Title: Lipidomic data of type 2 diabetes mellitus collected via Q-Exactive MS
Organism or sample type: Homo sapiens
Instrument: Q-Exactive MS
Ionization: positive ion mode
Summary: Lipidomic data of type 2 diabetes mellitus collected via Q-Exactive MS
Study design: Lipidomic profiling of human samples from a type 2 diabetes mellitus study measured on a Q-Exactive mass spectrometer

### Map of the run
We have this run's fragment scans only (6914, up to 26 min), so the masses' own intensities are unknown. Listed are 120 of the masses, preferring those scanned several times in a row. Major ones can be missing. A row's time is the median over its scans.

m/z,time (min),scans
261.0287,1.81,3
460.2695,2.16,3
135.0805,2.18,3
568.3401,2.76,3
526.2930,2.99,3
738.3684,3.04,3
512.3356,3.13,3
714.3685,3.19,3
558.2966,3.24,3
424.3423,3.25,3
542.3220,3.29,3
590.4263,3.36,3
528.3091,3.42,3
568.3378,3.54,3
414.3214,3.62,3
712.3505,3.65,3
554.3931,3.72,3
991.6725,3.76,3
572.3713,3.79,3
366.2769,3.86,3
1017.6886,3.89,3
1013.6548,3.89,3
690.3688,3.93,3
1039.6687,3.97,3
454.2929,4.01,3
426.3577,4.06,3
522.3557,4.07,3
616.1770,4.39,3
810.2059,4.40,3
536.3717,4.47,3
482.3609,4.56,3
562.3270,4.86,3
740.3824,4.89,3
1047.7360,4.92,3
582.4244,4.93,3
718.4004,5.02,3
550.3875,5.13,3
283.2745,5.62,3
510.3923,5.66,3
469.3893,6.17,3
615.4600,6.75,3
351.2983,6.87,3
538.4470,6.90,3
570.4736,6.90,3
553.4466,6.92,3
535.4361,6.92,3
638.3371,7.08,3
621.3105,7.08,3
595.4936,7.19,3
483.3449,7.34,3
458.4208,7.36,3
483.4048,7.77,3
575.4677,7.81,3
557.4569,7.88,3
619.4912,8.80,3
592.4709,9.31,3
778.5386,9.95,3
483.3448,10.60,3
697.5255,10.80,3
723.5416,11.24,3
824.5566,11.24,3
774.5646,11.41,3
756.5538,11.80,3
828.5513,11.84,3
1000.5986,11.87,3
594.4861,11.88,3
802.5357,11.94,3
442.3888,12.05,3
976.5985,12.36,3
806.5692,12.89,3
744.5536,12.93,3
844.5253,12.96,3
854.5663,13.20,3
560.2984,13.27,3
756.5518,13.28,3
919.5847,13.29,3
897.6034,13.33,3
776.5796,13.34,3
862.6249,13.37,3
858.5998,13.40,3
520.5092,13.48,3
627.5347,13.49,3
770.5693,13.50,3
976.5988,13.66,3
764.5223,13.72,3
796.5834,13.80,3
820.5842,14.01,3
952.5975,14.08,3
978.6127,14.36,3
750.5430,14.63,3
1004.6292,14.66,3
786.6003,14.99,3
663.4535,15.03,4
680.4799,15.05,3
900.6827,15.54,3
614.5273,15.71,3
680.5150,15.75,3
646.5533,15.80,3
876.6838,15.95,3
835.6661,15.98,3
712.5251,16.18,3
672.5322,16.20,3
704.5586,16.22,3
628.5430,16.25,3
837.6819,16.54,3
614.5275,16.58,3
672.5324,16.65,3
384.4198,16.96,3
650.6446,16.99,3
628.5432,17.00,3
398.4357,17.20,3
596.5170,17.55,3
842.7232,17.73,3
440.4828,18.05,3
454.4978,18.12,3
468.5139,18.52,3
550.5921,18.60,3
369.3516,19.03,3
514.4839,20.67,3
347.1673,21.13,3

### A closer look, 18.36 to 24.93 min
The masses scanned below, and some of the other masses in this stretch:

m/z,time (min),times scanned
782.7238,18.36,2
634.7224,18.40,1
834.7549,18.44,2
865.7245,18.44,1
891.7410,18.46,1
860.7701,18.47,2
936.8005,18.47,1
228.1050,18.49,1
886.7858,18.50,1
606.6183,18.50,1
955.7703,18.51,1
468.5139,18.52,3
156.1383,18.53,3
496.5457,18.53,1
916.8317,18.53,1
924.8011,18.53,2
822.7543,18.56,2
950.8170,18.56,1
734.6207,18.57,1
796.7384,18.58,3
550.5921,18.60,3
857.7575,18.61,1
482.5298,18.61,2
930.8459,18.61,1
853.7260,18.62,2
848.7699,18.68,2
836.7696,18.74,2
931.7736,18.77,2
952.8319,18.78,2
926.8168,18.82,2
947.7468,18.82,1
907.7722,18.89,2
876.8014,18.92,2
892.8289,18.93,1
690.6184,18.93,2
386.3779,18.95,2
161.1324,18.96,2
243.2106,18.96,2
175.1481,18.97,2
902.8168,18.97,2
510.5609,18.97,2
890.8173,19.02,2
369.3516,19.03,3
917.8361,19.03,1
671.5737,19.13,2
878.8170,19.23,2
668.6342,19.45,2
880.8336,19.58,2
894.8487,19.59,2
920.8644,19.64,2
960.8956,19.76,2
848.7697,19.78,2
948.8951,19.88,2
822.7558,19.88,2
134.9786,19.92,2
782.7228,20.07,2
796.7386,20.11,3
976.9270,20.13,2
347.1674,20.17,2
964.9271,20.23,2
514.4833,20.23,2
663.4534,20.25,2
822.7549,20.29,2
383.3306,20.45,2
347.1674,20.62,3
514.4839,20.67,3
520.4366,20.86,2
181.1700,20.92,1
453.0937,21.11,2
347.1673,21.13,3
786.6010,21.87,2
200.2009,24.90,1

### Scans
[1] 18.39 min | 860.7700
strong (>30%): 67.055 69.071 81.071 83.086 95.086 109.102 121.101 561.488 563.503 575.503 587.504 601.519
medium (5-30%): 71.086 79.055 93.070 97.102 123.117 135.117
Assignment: Level 3: TG 51:3 | C54H98O6 | [M+NH4]+. Sum composition; the individual chains are not resolved.
Peaks: 587.504 = C38H67O4+; 561.488 = C36H65O4+; 135.117 = C10H15+; 123.117 = C9H15+; 121.101 = C9H13+; 109.102 = C8H13+; 97.102 = C7H13+; 95.086 = C7H11+; 93.070 = C7H9+; 83.086 = C6H11+; 81.071 = C6H9+; 79.055 = C6H7+; 71.086 = C5H11+; 69.071 = C5H9+; 67.055 = C5H7+

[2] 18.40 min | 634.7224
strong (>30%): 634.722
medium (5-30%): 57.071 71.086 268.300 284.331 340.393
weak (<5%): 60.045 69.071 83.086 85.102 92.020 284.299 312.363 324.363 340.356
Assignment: Ion formula probably C44H92N+. Estimated probability 0.82.
Peaks: 634.722 = precursor; 324.363 = C22H46N+; 312.363 = C21H46N+; 85.102 = C6H13+; 83.086 = C6H11+; 71.086 = C5H11+; 69.071 = C5H9+; 57.071 = C4H9+

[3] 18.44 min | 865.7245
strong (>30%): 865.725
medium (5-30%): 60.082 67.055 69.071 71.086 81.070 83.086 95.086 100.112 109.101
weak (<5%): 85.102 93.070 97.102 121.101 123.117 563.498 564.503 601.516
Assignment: Comes out with scan 1, and together they fit one molecule, C54H98O6, as [M+NH4]+ there and [M+Na]+ here. So this ion is probably C54H98NaO6+.
Peaks: 865.725 = precursor; 123.117 = C9H15+; 121.101 = C9H13+; 109.101 = C8H13+; 97.102 = C7H13+; 95.086 = C7H11+; 93.070 = C7H9+; 85.102 = C6H13+; 83.086 = C6H11+; 81.070 = C6H9+; 71.086 = C5H11+; 69.071 = C5H9+; 67.055 = C5H7+

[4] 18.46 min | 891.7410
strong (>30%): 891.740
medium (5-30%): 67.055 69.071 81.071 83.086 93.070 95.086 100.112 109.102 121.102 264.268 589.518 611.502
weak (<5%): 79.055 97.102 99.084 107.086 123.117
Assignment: Ion formula probably C56H100NaO6+. Estimated probability 0.77.
Peaks: 891.740 = precursor; 611.502 = C38H68NaO4+; 589.518 = C36H70NaO4+; 123.117 = C9H15+; 121.102 = C9H13+; 109.102 = C8H13+; 107.086 = C8H11+; 97.102 = C7H13+; 95.086 = C7H11+; 93.070 = C7H9+; 83.086 = C6H11+; 81.071 = C6H9+; 79.055 = C6H7+; 69.071 = C5H9+; 67.055 = C5H7+

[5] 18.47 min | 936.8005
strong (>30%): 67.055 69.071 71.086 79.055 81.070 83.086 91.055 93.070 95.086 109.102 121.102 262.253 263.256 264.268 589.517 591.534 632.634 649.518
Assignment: The ion is C60H106NO6+. Estimated probability 0.91. Likely class: Glycerolipids.
Peaks: 632.634 = C42H82NO2+; 262.253 = C18H32N+; 121.102 = C9H13+; 109.102 = C8H13+; 95.086 = C7H11+; 93.070 = C7H9+; 91.055 = C7H7+; 83.086 = C6H11+; 81.070 = C6H9+; 79.055 = C6H7+; 71.086 = C5H11+; 69.071 = C5H9+; 67.055 = C5H7+

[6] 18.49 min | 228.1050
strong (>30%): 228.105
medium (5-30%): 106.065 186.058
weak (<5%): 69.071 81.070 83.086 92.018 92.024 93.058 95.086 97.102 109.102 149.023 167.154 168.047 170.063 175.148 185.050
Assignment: Ion formula probably C11H18NO2S+. The call may need more than this one scan. Estimated probability 0.79.
Peaks: 228.105 = precursor; 186.058 = C8H12NO2S+ (C3H6 lost); 109.102 = C8H13+ (C3H5NO2S lost); 106.065 = C7H8N+ (C4H10O2S lost); 95.086 = C7H11+ (C4H7NO2S lost)

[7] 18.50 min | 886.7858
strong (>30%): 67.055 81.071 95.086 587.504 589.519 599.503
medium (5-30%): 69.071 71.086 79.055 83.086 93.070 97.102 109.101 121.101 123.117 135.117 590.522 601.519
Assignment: Level 3: TG 53:4 | C56H100O6 | [M+NH4]+.
Peaks: 601.519 = C39H69O4+; 587.504 = C38H67O4+; 135.117 = C10H15+; 123.117 = C9H15+; 121.101 = C9H13+; 109.101 = C8H13+; 97.102 = C7H13+; 95.086 = C7H11+; 93.070 = C7H9+; 83.086 = C6H11+; 81.071 = C6H9+; 79.055 = C6H7+; 71.086 = C5H11+; 69.071 = C5H9+; 67.055 = C5H7+

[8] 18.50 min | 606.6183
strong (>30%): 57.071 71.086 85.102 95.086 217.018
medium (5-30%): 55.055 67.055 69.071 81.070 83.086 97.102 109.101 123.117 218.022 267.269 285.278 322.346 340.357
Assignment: Ion formula probably C40H80NO2+. Estimated probability 0.50.
Peaks: 267.269 = C18H35O+; 123.117 = C9H15+; 109.101 = C8H13+; 97.102 = C7H13+; 95.086 = C7H11+; 85.102 = C6H13+; 83.086 = C6H11+; 81.070 = C6H9+; 71.086 = C5H11+; 69.071 = C5H9+; 67.055 = C5H7+; 57.071 = C4H9+; 55.055 = C4H7+

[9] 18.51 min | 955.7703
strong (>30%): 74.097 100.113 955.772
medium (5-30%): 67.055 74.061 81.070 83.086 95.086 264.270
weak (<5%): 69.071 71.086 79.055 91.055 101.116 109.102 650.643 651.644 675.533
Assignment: The ion is C61H104NaO6+. Another ion of the same compound would help confirm this. Some main peaks are unassigned, so the spectrum may be mixed.

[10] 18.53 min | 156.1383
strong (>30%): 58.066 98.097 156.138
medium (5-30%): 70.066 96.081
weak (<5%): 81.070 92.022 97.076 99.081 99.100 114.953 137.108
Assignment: [M+H]+ of C9H17NO; best candidate, uncertain: Triacetonamine, CC1(C)CC(=O)CC(C)(C)N1. Estimated probability 0.66.
Possible structures for C9H17NO [M+H]+ (probability): Triacetonamine, CC1(C)CC(=O)CC(C)(C)N1 66%; none of these 34%
Peaks: 156.138 = precursor; 98.097 = C6H12N+ (C3H6O lost); 96.081 = C6H10N+ (C3H8O lost); 70.066 = C4H8N+ (C5H10O lost); 58.066 = C3H8N+ (C6H10O lost)

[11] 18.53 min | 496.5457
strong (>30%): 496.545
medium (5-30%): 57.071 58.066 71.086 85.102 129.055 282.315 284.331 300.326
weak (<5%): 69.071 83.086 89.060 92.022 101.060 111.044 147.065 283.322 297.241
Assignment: The ion is C33H70NO+.

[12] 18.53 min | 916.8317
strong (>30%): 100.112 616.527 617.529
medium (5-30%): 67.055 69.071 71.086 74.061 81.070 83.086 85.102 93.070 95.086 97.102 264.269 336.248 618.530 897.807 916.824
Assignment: Ion formula probably C58H110NO6+. The call may need more than this one scan. Estimated probability 0.62.
Peaks: 264.269 = C18H34N+; 97.102 = C7H13+; 95.086 = C7H11+; 93.070 = C7H9+; 85.102 = C6H13+; 83.086 = C6H11+; 81.070 = C6H9+; 71.086 = C5H11+; 69.071 = C5H9+; 67.055 = C5H7+

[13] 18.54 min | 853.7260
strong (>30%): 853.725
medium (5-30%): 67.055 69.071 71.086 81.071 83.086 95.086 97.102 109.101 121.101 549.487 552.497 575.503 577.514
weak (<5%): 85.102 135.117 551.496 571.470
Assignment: Ion formula probably C53H98NaO6+.
Peaks: 853.725 = precursor; 575.503 = C35H68NaO4+; 571.470 = C35H64NaO4+; 549.487 = C33H66NaO4+; 135.117 = C10H15+; 121.101 = C9H13+; 109.101 = C8H13+; 97.102 = C7H13+; 95.086 = C7H11+; 85.102 = C6H13+; 83.086 = C6H11+; 81.071 = C6H9+; 71.086 = C5H11+; 69.071 = C5H9+; 67.055 = C5H7+

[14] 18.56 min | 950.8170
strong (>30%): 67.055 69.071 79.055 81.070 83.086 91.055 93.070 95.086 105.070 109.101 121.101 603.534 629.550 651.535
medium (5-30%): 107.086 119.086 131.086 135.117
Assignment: [M+NH4]+ of TG 58:7, C61H104O6 (rule-based lipid annotation).
Peaks: 651.535 = C43H71O4+; 135.117 = C10H15+; 131.086 = C10H11+; 121.101 = C9H13+; 119.086 = C9H11+; 109.101 = C8H13+; 107.086 = C8H11+; 105.070 = C8H9+; 95.086 = C7H11+; 93.070 = C7H9+; 91.055 = C7H7+; 83.086 = C6H11+; 81.070 = C6H9+; 79.055 = C6H7+; 69.071 = C5H9+; 67.055 = C5H7+

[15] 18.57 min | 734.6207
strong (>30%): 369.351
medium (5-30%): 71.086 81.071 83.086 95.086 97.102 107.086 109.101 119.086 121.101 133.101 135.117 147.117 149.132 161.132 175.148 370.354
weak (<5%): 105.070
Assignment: Small ions: 149.132 C11H17+, 135.117 C10H15+, 133.101 C10H13+, 121.101 C9H13+, 119.086 C9H11+, 109.101 C8H13+, 107.086 C8H11+, 97.102 C7H13+, 95.086 C7H11+, 83.086 C6H11+, 81.071 C6H9+, 71.086 C5H11+. No formula scored well. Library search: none.

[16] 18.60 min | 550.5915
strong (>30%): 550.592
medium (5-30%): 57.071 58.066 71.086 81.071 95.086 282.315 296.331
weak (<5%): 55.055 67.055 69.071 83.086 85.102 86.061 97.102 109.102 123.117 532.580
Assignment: The ion is C37H76NO+. Estimated probability 0.92.
Peaks: 550.592 = precursor; 296.331 = C20H42N+; 123.117 = C9H15+; 109.102 = C8H13+; 97.102 = C7H13+; 95.086 = C7H11+; 86.061 = C4H8NO+; 85.102 = C6H13+; 83.086 = C6H11+; 81.071 = C6H9+; 71.086 = C5H11+; 69.071 = C5H9+; 67.055 = C5H7+; 58.066 = C3H8N+; 57.071 = C4H9+; 55.055 = C4H7+

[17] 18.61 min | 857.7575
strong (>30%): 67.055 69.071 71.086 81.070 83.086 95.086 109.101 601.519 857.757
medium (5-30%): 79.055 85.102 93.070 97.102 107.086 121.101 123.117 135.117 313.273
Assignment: Likely formula C55H100O6 ([M+H]+, ion C55H101O6+). Estimated probability 0.84.
Peaks: 857.757 = precursor; 135.117 = C10H15+; 123.117 = C9H15+; 121.101 = C9H13+; 109.101 = C8H13+; 107.086 = C8H11+; 97.102 = C7H13+; 95.086 = C7H11+; 93.070 = C7H9+; 85.102 = C6H13+; 83.086 = C6H11+; 81.070 = C6H9+; 79.055 = C6H7+; 71.086 = C5H11+; 69.071 = C5H9+; 67.055 = C5H7+

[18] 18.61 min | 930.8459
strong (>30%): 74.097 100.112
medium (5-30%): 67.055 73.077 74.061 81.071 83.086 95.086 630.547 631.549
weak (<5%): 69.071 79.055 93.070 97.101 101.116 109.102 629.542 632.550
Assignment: Ion formula probably C59H112NO6+. Estimated probability 0.88. Likely class: Glycerolipids. A better scan would help confirm this.
Peaks: 630.547 = C40H72NO4+; 95.086 = C7H11+; 93.070 = C7H9+; 83.086 = C6H11+; 81.071 = C6H9+; 69.071 = C5H9+; 67.055 = C5H7+

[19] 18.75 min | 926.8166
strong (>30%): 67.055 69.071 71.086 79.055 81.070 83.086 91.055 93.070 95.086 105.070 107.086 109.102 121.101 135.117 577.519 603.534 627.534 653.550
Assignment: Lipid: TG 56:5 (C59H104O6, [M+NH4]+).
Peaks: 135.117 = C10H15+; 121.101 = C9H13+; 109.102 = C8H13+; 107.086 = C8H11+; 105.070 = C8H9+; 95.086 = C7H11+; 93.070 = C7H9+; 91.055 = C7H7+; 83.086 = C6H11+; 81.070 = C6H9+; 79.055 = C6H7+; 71.086 = C5H11+; 69.071 = C5H9+; 67.055 = C5H7+

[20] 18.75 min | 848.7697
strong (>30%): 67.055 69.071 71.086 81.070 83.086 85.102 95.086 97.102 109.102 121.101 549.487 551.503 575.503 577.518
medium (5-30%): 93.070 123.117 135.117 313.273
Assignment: [M+NH4]+ of TG 50:2, C53H98O6 (rule-based lipid annotation).
Peaks: 135.117 = C10H15+; 123.117 = C9H15+; 121.101 = C9H13+; 109.102 = C8H13+; 97.102 = C7H13+; 95.086 = C7H11+; 93.070 = C7H9+; 85.102 = C6H13+; 83.086 = C6H11+; 81.070 = C6H9+; 71.086 = C5H11+; 69.071 = C5H9+; 67.055 = C5H7+

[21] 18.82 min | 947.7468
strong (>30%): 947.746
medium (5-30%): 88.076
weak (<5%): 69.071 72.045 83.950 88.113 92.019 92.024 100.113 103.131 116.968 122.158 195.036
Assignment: Comes out with scan 19, and the two masses fit one molecule, C59H104O6, as [M+NH4]+ there and [M+K]+ here. That would make the ion C59H104KO6+.

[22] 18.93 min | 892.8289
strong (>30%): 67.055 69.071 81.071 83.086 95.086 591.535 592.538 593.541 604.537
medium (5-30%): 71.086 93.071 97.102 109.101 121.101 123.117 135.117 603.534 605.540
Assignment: Small ions: 135.117 C10H15+, 123.117 C9H15+, 121.101 C9H13+, 109.101 C8H13+, 97.102 C7H13+, 95.086 C7H11+, 93.071 C7H9+, 83.086 C6H11+, 81.071 C6H9+, 71.086 C5H11+, 69.071 C5H9+, 67.055 C5H7+. No formula scored well. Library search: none.

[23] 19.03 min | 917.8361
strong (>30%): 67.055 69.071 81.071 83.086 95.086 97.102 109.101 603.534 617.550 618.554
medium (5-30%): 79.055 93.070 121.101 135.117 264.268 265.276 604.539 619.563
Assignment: The ion is C58H110NO6+. Estimated probability 0.94. Likely class: Glycerolipids. What was isolated is the M+1 isotope of that ion.

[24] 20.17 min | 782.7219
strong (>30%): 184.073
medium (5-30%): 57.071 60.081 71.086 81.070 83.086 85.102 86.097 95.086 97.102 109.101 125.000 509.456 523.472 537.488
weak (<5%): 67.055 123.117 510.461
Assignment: Small ions: 109.101 C8H13+, 97.102 C7H13+, 95.086 C7H11+, 86.097 C5H12N+, 85.102 C6H13+, 83.086 C6H11+, 81.070 C6H9+, 71.086 C5H11+, 60.081 C3H10N+. No formula scored well. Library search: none.

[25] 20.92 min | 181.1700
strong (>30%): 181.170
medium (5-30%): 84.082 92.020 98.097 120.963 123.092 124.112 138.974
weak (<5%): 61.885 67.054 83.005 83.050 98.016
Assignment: The ion is C11H21N2+. Another ion of the same compound would help confirm this.

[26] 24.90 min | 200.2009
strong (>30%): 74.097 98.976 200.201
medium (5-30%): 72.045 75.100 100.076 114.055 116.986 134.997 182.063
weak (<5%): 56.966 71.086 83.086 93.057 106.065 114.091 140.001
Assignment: Likely formula C12H25NO ([M+H]+, ion C12H26NO+).

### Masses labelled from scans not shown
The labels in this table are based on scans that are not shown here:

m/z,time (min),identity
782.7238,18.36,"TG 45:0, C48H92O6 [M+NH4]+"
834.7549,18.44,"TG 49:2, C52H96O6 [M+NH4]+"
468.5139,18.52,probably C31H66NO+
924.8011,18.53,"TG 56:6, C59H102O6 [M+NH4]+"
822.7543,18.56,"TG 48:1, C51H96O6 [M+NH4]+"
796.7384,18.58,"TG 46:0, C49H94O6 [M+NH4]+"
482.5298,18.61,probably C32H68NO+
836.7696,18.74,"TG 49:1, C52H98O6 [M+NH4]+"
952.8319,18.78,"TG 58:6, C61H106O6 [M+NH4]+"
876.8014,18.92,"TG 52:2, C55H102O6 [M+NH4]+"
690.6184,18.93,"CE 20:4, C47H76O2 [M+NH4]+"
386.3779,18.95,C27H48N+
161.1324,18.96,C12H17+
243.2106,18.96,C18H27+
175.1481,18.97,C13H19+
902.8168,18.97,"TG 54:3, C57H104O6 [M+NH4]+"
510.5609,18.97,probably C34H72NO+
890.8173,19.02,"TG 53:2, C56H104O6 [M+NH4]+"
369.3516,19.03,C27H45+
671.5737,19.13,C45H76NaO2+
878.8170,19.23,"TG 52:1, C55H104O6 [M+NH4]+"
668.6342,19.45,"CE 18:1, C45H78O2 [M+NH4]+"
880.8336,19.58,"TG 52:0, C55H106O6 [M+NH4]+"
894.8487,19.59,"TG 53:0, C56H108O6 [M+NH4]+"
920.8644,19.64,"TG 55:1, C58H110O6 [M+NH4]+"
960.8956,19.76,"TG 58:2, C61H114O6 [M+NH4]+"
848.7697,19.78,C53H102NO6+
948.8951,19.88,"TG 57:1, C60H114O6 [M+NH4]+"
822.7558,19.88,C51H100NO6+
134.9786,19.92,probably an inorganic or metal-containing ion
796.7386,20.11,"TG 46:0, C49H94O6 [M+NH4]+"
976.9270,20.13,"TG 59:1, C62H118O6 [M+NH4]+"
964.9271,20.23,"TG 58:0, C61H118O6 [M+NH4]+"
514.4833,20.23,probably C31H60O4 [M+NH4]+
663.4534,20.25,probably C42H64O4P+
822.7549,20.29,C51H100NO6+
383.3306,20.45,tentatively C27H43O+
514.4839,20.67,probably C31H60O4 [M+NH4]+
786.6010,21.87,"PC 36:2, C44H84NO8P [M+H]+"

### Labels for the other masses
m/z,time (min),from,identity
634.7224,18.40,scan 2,tentatively C44H92N+
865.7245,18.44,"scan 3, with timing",probably [M+Na]+ of the molecule that gives 860.7701 (TG 51:3)
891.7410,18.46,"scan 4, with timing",probably [M+Na]+ of the molecule that gives 886.7858 (TG 53:4)
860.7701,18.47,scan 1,"TG 51:3, C54H98O6 [M+NH4]+"
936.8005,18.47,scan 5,C60H106NO6+
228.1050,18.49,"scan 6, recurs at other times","tentatively C11H18NO2S+ (perhaps background, or a peak's tail)"
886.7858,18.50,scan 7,"TG 53:4, C56H100O6 [M+NH4]+"
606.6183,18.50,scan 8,tentatively C40H80NO2+
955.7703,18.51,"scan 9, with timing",probably [M+Na]+ of the molecule that gives 950.8170 (TG 58:7)
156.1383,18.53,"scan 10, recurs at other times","tentatively Triacetonamine, C9H17NO [M+H]+, usually a lab contaminant (perhaps background, or a peak's tail)"
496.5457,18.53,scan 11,probably C33H70NO+
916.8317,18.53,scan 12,tentatively C58H110NO6+
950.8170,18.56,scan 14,"TG 58:7, C61H104O6 [M+NH4]+"
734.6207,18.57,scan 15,unknown
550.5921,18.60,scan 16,C37H76NO+
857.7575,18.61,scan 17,probably C55H100O6 [M+H]+
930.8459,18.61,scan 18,tentatively C59H112NO6+
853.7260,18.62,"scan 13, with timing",probably [M+Na]+ of the molecule that gives 848.7699 (TG 50:2)
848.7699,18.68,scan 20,"TG 50:2, C53H98O6 [M+NH4]+"
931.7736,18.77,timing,probably [M+Na]+ of the molecule that gives 926.8168 (TG 56:5)
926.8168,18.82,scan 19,"TG 56:5, C59H104O6 [M+NH4]+"
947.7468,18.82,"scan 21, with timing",probably [M+K]+ of the molecule that gives 926.8168 (TG 56:5)
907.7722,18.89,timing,probably [M+Na]+ of the molecule that gives 902.8168 (TG 54:3)
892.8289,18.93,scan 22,unknown
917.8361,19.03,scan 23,perhaps an isotope peak of C58H110NO6+
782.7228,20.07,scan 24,unknown
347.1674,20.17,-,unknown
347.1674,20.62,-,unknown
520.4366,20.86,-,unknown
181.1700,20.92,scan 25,probably C11H21N2+
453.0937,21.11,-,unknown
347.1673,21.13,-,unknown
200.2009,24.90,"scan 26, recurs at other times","probably C12H25NO [M+H]+ (perhaps background, or a peak's tail)"

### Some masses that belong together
- At 18.47 min, 2 masses probably come from one molecule, TG 51:3 (C54H98O6): 860.7701 [M+NH4]+ and 865.7245 [M+Na]+.
- At 18.50 min, 2 masses probably come from one molecule, TG 53:4 (C56H100O6): 886.7858 [M+NH4]+ and 891.7410 [M+Na]+.
- At 18.56 min, 2 masses probably come from one molecule, TG 58:7 (C61H104O6): 950.8170 [M+NH4]+ and 955.7703 [M+Na]+.
- At 18.68 min, 2 masses probably come from one molecule, TG 50:2 (C53H98O6): 848.7699 [M+NH4]+ and 853.7260 [M+Na]+.
- At 18.82 min, 3 masses probably come from one molecule, TG 56:5 (C59H104O6): 926.8168 [M+NH4]+, 931.7736 [M+Na]+ and 947.7468 [M+K]+.
- At 18.97 min, 2 masses probably come from one molecule, TG 54:3 (C57H104O6): 902.8168 [M+NH4]+ and 907.7722 [M+Na]+.